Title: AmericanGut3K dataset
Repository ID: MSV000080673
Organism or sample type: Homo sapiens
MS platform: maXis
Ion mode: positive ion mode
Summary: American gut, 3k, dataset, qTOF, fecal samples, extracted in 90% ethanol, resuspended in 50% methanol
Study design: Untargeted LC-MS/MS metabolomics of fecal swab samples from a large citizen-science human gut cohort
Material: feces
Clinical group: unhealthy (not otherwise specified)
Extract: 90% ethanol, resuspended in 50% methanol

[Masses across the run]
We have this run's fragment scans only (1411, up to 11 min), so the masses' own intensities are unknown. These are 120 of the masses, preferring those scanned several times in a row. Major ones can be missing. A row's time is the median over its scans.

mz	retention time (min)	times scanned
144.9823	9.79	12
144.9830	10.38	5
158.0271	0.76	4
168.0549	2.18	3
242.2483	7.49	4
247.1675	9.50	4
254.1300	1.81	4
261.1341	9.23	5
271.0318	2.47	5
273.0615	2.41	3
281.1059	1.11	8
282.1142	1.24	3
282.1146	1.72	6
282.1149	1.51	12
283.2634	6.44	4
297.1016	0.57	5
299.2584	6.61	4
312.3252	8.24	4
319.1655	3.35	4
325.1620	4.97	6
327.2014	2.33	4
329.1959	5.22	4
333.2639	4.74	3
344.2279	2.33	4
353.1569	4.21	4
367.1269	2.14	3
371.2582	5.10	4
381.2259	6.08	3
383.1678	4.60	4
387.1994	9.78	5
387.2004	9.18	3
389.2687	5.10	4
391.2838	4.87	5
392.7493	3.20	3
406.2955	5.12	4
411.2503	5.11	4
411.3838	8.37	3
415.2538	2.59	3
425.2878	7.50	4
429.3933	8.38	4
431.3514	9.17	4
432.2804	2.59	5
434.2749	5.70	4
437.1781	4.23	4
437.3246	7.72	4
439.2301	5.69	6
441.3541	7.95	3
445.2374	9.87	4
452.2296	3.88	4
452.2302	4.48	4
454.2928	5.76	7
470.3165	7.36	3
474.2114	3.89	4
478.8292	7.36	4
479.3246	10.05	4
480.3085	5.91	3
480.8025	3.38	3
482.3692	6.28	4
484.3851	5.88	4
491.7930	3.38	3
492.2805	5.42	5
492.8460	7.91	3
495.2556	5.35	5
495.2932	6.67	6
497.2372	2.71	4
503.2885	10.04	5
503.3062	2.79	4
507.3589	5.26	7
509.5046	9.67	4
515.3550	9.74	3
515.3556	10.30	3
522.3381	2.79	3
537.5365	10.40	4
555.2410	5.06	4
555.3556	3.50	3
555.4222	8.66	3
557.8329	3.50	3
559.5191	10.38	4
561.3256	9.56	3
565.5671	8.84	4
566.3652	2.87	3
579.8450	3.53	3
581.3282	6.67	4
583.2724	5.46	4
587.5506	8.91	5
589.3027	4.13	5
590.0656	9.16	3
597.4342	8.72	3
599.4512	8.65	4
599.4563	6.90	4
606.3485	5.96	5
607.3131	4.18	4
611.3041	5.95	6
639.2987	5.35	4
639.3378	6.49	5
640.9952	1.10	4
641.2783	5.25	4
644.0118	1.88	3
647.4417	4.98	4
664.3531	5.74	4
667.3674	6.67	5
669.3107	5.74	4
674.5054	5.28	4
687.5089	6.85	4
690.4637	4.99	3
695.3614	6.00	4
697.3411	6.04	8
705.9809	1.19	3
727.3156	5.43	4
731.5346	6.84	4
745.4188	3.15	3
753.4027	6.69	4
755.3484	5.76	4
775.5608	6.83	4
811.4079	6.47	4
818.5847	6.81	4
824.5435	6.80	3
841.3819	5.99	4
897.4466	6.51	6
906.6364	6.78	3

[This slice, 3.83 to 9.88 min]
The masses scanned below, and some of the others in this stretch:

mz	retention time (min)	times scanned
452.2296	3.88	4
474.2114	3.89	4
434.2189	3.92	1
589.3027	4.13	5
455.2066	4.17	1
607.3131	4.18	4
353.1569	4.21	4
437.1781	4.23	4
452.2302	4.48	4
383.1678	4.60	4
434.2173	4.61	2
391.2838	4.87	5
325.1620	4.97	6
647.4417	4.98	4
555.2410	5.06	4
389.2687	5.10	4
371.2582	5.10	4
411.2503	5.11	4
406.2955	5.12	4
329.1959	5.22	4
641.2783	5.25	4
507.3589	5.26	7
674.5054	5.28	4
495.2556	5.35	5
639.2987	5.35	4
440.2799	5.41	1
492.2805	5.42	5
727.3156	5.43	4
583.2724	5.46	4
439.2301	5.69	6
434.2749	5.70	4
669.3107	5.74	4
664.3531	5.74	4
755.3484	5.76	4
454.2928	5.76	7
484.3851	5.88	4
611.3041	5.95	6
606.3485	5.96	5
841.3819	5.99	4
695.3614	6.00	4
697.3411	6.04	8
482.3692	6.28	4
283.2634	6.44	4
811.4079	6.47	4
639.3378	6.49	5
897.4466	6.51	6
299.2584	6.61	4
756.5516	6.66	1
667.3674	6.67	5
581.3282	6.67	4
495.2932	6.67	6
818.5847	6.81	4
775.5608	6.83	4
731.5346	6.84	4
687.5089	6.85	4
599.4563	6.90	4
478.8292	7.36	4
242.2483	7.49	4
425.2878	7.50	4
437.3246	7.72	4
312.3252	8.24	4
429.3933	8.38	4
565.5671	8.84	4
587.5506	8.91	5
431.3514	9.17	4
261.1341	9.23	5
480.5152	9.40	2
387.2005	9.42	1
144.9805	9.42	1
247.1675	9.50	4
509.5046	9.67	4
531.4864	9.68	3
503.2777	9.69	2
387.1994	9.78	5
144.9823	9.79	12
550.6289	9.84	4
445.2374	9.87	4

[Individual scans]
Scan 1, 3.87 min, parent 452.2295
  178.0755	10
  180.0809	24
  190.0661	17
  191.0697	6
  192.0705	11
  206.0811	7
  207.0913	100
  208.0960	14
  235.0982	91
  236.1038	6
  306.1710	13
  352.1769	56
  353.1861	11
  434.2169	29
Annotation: Level 3: C24H29N5O4 | [M+H]+ | Valeryl-4-hydroxyvalsartan or isomer | CC(O)CCC(=O)N(Cc1ccc(-c2ccccc2-c2nn[nH]n2)cc1)C(C(=O)O)C(C)C. Compound class: Carboxylic acids and derivatives.
Peaks:
  180.0809 C13H10N+
  206.0811 C11H12NO3+
  207.0913 C14H11N2+
  235.0982 C14H11N4+
  306.1710 C18H20N5+
  352.1769 C19H22N5O2+
  434.2169 C24H28N5O3+ (loss of H2O)

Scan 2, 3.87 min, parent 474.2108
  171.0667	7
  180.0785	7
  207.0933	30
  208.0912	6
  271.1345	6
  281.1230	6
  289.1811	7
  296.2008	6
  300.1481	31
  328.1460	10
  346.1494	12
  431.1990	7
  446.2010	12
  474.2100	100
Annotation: Appears at about the same time as scan 1, and together they fit one molecule, C24H29N5O4, as [M+H]+ there and [M+Na]+ here. [M+Na]+ of C24H29N5O4; probably Valeryl-4-hydroxyvalsartan, CC(O)CCC(=O)N(Cc1ccc(-c2ccccc2-c2nn[nH]n2)cc1)C(C(=O)O)C(C)C or a near isomer. (p = 0.75). Likely class: Carboxylic acids and derivatives.
Peaks:
  171.0667 C9H7N4+
  180.0785 C11H11NNa+
  271.1345 C20H17N+•
  296.2008 C20H26NO+
  474.2100 C24H29N5NaO4+ (precursor)
Possible structures for C24H29N5O4 [M+Na]+ (probability):
  Valeryl-4-hydroxyvalsartan, CC(O)CCC(=O)N(Cc1ccc(-c2ccccc2-c2nn[nH]n2)cc1)C(C(=O)O)C(C)C (0.43)
  CCOC(=O)C(C(C)CO)N(Cc1ccc(-c2ccccc2-c2nn[nH]n2)cc1)C(=O)CC (in silico) (0.05)
  other (0.52)

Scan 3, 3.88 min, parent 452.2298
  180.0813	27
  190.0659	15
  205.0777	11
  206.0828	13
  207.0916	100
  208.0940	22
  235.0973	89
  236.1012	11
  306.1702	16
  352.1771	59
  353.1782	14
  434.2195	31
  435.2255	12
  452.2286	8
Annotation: Elutes with scan 2, and the two masses fit one molecule, C24H29N5O4, as [M+Na]+ there and [M+H]+ here. Level 3: C24H29N5O4 | [M+H]+ | Valeryl-4-hydroxyvalsartan or isomer | CC(C)C(C(=O)O)N(Cc1ccc(-c2ccccc2-c2nn[nH]n2)cc1)C(=O)CCC(C)O. Belongs to Carboxylic acids and derivatives.
Peaks:
  180.0813 C13H10N+
  190.0659 C14H8N+
  206.0828 C14H10N2+•
  207.0916 C14H11N2+
  306.1702 C18H20N5+
  352.1771 C19H22N5O2+
  434.2195 C24H28N5O3+ (loss of H2O)
  452.2286 C24H30N5O4+ (precursor)

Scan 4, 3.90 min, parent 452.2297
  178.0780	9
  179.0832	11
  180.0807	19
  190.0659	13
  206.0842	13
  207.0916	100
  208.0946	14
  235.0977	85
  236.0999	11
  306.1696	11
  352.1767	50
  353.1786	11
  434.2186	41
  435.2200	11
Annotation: Elutes with scan 2, and the two masses fit one molecule, C24H29N5O4, as [M+Na]+ there and [M+H]+ here. [M+H]+ of C24H29N5O4. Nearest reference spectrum Valeryl-4-hydroxyvalsartan, c1cc(CN(C(=O)CCC(C)O)C(C(=O)O)C(C)C)ccc1-c1ccccc1-c1nn[nH]n1; the fit is partial, so an isomer is as likely. (Carboxylic acids and derivatives).
Peaks:
  180.0807 C13H10N+
  190.0659 C14H8N+
  206.0842 C14H10N2+•
  207.0916 C14H11N2+
  235.0977 C14H11N4+
  352.1767 C19H22N5O2+
  434.2186 C24H28N5O3+ (loss of H2O)

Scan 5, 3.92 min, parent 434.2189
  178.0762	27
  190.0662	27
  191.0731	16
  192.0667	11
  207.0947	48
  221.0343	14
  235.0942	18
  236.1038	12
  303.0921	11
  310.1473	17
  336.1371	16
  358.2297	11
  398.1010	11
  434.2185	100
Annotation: Best ion formula, uncertain: C24H28N5O3+.

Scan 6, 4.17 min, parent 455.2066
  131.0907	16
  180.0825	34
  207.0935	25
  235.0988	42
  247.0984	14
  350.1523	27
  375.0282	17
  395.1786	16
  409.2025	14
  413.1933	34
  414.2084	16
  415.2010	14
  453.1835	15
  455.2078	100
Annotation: Best ion formula, uncertain: C26H31O7+. A better scan would help confirm this. Much of the strong signal is not assigned to this ion.

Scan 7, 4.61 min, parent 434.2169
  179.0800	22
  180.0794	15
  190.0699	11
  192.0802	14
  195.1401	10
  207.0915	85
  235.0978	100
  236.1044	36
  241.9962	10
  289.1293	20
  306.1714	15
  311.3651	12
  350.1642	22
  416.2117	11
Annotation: Best ion formula, uncertain: C24H28N5O3+. (p = 0.65).
Peaks:
  180.0794 C13H10N+
  192.0802 C14H10N+
  207.0915 C14H11N2+
  235.0978 C14H11N4+
  236.1044 C14H12N4+•
  289.1293 C14H17N4O3+
  306.1714 C18H20N5+

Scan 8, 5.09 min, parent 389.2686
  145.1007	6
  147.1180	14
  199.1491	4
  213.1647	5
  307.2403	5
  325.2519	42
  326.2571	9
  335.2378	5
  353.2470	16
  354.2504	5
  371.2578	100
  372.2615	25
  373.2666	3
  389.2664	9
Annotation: Ion formula C24H37O4+; adduct and structure open. (p = 1.00). Likely class: Steroids and steroid derivatives.
Peaks:
  145.1007 C11H13+
  213.1647 C16H21+
  307.2403 C23H31+
  325.2519 C23H33O+ (loss of CH2O2 + H2O)
  335.2378 C24H31O+ (loss of 3 H2O)
  353.2470 C24H33O2+ (loss of 2 H2O)
  371.2578 C24H35O3+ (loss of H2O)
  389.2664 C24H37O4+ (precursor)

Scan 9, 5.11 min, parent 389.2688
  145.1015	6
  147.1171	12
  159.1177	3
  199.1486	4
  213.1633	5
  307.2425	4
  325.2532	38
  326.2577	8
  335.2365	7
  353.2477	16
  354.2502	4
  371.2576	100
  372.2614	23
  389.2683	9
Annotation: Ion formula C24H37O4+; adduct and structure open. (p = 1.00). Likely class: Steroids and steroid derivatives.
Peaks:
  145.1015 C11H13+
  147.1171 C11H15+
  213.1633 C16H21+
  307.2425 C23H31+
  325.2532 C23H33O+ (loss of CH2O2 + H2O)
  335.2365 C24H31O+ (loss of 3 H2O)
  353.2477 C24H33O2+ (loss of 2 H2O)
  371.2576 C24H35O3+ (loss of H2O)
  389.2683 C24H37O4+ (precursor)

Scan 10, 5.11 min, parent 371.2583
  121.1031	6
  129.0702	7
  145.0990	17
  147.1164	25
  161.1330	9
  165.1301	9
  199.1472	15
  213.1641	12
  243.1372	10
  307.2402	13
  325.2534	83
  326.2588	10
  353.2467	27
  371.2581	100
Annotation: Ion formula C24H35O3+; adduct and structure open. Possibly formed in the source. (p = 1.00).
Peaks:
  129.0702 C10H9+
  147.1164 C11H15+
  161.1330 C12H17+
  199.1472 C15H19+
  213.1641 C16H21+
  243.1372 C16H19O2+
  307.2402 C23H31+ (loss of CH2O2 + H2O)
  325.2534 C23H33O+ (loss of CH2O2)
  353.2467 C24H33O2+ (loss of H2O)
  371.2581 C24H35O3+ (precursor)

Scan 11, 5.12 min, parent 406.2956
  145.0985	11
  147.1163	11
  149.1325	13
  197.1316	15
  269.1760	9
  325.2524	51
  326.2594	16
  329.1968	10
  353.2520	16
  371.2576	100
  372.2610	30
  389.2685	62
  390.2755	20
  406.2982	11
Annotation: Likely formula C24H36O4 ([M+NH4]+, ion C24H40NO4+). (p = 0.96).
Peaks:
  147.1163 C11H15+
  149.1325 C11H17+
  197.1316 C15H17+
  325.2524 C23H33O+
  326.2594 C23H34O+•
  371.2576 C24H35O3+ (loss of H2O + NH3)
  389.2685 C24H37O4+ (loss of NH3)
  390.2755 C24H38O4+•
  406.2982 C24H40NO4+ (precursor)
Possible structures for C24H36O4 [M+NH4]+ (probability):
  3,12-Diketocholanic acid, CC(CCC(=O)O)C1CCC2C3CCC4CC(=O)CCC4(C)C3CC(=O)C12C (0.40)
  3,7-Diketocholanic acid, CC(CCC(=O)O)C1CCC2C3C(=O)CC4CC(=O)CCC4(C)C3CCC12C (0.03)
  other (0.57)

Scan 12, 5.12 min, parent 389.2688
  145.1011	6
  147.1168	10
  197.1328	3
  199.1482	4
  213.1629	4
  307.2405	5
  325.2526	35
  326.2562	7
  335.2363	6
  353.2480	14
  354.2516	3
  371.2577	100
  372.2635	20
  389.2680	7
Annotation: Elutes with scan 11, and the two masses fit one molecule, C24H36O4, as [M+NH4]+ there and [M+H]+ here. So this ion is probably C24H37O4+.
Peaks:
  145.1011 C11H13+
  147.1168 C11H15+
  213.1629 C16H21+
  307.2405 C23H31+
  325.2526 C23H33O+ (loss of CH2O2 + H2O)
  335.2363 C24H31O+ (loss of 3 H2O)
  353.2480 C24H33O2+ (loss of 2 H2O)
  371.2577 C24H35O3+ (loss of H2O)
  389.2680 C24H37O4+ (precursor)

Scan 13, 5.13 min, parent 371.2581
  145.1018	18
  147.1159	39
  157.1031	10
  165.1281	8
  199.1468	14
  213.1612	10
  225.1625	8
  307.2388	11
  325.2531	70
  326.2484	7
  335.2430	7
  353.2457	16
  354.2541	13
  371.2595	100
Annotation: Elutes with scan 11, and together they fit one molecule, C24H36O4, as [M+NH4]+ there and [M+H-H2O]+ here. So this ion is probably C24H35O3+.
Peaks:
  145.1018 C11H13+
  147.1159 C11H15+
  165.1281 C11H17O+
  199.1468 C15H19+
  225.1625 C17H21+
  325.2531 C23H33O+ (loss of CH2O2)
  353.2457 C24H33O2+ (loss of H2O)
  354.2541 C24H34O2+•
  371.2595 C24H35O3+ (precursor)

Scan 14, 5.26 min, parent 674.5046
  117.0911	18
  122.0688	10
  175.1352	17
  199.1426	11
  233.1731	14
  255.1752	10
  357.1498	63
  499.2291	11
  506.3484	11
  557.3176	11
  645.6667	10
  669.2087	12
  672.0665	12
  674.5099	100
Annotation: Fragments with one fitting formula: 117.0911 C6H13O2+. No confident formula. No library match.

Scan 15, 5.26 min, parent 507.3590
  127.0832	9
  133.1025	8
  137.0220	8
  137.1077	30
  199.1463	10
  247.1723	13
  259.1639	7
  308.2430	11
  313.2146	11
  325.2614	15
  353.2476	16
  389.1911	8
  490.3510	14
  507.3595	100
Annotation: Fragments with one fitting formula: 137.1077 C8H13N2+. No confident formula. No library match.

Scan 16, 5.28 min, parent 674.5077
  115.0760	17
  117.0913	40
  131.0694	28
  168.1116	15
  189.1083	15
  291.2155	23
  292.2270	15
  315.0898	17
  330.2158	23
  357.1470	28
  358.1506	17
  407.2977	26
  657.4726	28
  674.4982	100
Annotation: Fragments with one fitting formula: 117.0913 C6H13O2+, 115.0760 C6H11O2+. No confident formula. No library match.

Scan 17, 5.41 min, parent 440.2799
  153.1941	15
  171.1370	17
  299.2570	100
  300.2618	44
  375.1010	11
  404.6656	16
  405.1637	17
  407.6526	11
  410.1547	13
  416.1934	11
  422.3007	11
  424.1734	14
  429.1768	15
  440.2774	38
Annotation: Best ion formula, uncertain: C27H38NO4+. Much of the strong signal is not assigned to this ion.

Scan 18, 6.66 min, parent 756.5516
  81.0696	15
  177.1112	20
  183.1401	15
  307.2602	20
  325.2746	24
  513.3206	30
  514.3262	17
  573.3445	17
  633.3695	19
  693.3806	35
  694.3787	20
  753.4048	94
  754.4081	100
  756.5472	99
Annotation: Best ion formula, uncertain: C38H78NO13+. A better scan would help confirm this. Much of the strong signal is not assigned to this ion.

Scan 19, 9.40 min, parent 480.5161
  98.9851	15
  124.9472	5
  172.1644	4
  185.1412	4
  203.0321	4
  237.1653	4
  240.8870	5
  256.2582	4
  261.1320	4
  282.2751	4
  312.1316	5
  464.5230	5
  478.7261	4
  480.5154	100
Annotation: Best ion formula, uncertain: C32H66NO+. A better scan would help confirm this.

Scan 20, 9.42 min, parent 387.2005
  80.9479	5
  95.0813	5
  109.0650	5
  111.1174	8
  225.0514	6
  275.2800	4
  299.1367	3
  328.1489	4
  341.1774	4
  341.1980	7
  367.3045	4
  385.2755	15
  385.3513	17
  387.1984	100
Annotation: Fragments with one fitting formula: 111.1174 C8H15+, 109.0650 C7H9O+. No confident formula. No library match.

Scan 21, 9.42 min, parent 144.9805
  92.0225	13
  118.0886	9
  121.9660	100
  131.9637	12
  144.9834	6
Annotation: Best ion formula, uncertain: C2H7ClO3P+. A better scan would help confirm this. Much of the strong signal is not assigned to this ion.

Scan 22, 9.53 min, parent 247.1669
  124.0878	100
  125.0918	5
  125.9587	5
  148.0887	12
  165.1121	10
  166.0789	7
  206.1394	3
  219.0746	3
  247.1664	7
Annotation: Ion formula C12H19N6+; adduct and structure open. A better scan would help confirm this.

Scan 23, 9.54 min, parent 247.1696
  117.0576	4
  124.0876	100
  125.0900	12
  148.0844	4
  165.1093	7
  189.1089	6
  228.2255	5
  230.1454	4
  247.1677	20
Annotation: Best ion formula, uncertain: C16H23O2+. A better scan would help confirm this. (p = 0.89)

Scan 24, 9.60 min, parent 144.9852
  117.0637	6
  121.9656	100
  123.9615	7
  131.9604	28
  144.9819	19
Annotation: Likely inorganic or metal-containing ion. A better scan would help confirm this. (p = 0.52)

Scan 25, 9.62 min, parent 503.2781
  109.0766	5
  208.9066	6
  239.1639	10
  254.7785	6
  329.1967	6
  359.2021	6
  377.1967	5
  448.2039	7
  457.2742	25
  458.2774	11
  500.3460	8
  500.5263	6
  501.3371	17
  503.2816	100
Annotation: Losses from the precursor: CH2O2 to 457.2742. Fragments with one fitting formula: 109.0766 C6H9N2+. No confident formula. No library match.

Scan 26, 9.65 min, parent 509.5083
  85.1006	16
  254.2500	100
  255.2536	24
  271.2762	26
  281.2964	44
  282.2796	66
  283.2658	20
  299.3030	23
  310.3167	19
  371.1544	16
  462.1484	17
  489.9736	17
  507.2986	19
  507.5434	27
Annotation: Fragments with one fitting formula: 85.1006 C6H13+. No confident formula. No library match.

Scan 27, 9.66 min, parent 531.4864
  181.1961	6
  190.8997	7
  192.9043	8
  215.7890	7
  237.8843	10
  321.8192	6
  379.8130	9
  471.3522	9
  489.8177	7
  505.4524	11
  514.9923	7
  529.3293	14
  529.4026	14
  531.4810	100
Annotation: Ion formula C32H64N2NaO2+; adduct and structure open. This ion alone may not settle the call.

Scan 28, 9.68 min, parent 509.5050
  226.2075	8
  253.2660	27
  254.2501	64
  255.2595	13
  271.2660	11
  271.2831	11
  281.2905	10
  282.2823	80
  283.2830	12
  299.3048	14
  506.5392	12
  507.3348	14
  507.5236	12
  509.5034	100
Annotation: Best ion formula, uncertain: C32H65N2O2+. A better scan would help confirm this.

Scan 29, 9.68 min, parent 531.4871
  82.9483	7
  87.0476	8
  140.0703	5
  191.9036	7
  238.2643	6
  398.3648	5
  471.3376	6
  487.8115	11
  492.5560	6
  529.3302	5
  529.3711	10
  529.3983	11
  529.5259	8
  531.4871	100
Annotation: Ion formula C32H64N2NaO2+; adduct and structure open. This ion alone may not settle the call.

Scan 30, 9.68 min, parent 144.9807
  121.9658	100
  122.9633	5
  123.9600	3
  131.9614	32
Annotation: Likely inorganic or metal-containing ion. (p = 0.80)

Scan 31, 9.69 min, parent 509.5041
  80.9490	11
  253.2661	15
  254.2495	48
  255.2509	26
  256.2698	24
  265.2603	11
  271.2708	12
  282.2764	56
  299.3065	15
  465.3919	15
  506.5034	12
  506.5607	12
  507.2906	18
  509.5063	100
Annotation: Best ion formula, uncertain: C32H65N2O2+. A better scan would help confirm this.

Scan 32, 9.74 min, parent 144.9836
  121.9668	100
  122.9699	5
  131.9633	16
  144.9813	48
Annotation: Best ion formula, uncertain: C5H2N2NaS+. A better scan would help confirm this. Much of the strong signal is not assigned to this ion.

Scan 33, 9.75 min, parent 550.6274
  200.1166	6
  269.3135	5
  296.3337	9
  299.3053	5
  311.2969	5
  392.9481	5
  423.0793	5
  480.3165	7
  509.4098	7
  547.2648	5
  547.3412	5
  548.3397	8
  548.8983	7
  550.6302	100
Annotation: Best ion formula, uncertain: C38H80N+.

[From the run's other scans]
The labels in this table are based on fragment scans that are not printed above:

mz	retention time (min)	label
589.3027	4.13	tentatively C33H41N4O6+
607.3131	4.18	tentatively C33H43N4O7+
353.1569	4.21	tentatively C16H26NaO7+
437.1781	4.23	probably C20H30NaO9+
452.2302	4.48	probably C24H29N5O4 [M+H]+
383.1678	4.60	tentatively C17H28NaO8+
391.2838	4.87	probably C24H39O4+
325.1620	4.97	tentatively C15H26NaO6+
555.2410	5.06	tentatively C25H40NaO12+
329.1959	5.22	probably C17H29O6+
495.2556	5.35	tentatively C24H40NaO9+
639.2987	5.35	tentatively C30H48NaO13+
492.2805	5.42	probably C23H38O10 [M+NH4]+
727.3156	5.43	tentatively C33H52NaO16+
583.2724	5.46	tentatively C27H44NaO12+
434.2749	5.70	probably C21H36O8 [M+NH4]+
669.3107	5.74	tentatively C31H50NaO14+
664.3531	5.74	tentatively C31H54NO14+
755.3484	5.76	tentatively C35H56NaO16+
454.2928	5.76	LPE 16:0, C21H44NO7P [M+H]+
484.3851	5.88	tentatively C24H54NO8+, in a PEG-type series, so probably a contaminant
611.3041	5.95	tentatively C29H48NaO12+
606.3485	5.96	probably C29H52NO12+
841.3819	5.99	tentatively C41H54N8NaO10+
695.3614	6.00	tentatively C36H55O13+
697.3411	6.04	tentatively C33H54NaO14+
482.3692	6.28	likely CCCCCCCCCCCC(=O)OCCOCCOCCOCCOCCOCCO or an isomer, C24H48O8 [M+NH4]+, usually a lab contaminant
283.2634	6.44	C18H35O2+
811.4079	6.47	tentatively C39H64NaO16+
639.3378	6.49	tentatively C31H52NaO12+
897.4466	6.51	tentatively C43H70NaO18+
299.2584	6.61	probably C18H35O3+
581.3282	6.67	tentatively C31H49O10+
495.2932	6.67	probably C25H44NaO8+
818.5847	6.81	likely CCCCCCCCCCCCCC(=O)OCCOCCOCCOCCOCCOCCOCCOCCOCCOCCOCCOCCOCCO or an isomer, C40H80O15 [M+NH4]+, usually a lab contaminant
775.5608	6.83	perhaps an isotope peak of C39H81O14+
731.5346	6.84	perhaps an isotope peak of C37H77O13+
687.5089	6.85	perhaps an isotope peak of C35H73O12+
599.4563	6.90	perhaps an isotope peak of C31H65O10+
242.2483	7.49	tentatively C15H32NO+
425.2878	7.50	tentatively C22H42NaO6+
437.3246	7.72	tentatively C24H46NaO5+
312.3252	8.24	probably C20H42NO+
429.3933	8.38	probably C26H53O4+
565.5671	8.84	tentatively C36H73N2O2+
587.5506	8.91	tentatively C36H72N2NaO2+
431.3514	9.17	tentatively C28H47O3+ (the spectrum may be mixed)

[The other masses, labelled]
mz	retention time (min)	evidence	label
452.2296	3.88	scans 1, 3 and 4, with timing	probably [M+H]+ of the molecule that gives 474.2114 (likely Valeryl-4-hydroxyvalsartan or an isomer)
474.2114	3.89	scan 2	likely Valeryl-4-hydroxyvalsartan or an isomer, C24H29N5O4 [M+Na]+
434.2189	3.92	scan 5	tentatively C24H28N5O3+
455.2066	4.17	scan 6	tentatively C26H31O7+ (the spectrum may be mixed)
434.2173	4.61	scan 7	tentatively C24H28N5O3+
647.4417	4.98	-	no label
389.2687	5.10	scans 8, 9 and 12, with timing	probably [M+H]+ of the molecule that gives 406.2955 (C24H36O4)
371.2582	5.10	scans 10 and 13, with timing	probably [M+H-H2O]+ of the molecule that gives 406.2955 (C24H36O4)
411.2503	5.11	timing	probably [M+Na]+ of the molecule that gives 406.2955 (C24H36O4)
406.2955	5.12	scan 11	probably C24H36O4 [M+NH4]+
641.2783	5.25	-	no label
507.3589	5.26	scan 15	no label
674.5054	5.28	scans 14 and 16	no label
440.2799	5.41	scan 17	tentatively C27H38NO4+ (the spectrum may be mixed)
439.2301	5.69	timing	probably [M+Na]+ of the molecule that gives 434.2749 (C21H36O8)
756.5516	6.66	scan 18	tentatively C38H78NO13+ (the spectrum may be mixed)
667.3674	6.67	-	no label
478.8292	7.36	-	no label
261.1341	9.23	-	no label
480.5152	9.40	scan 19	tentatively C32H66NO+
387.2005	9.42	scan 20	no label
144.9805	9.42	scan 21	tentatively C2H7ClO3P+ (the spectrum may be mixed)
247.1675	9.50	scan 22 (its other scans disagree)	probably C12H19N6+
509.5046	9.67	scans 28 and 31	tentatively C32H65N2O2+
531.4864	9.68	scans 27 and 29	probably C32H64N2NaO2+
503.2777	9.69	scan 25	no label
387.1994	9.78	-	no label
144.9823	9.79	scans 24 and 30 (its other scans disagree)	probably an inorganic or metal-containing ion
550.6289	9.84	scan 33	tentatively C38H80N+
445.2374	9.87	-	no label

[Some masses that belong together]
- At 3.89 min, 2 masses probably come from one molecule, likely Valeryl-4-hydroxyvalsartan or an isomer (C24H29N5O4): 474.2114 [M+Na]+ and 452.2296 [M+H]+.
- At 5.12 min, 4 masses probably come from one molecule, C24H36O4: 406.2955 [M+NH4]+, 389.2687 [M+H]+, 411.2503 [M+Na]+ and 371.2582 [M+H-H2O]+.
- At 5.70 min, 2 masses probably come from one molecule, C21H36O8: 434.2749 [M+NH4]+ and 439.2301 [M+Na]+.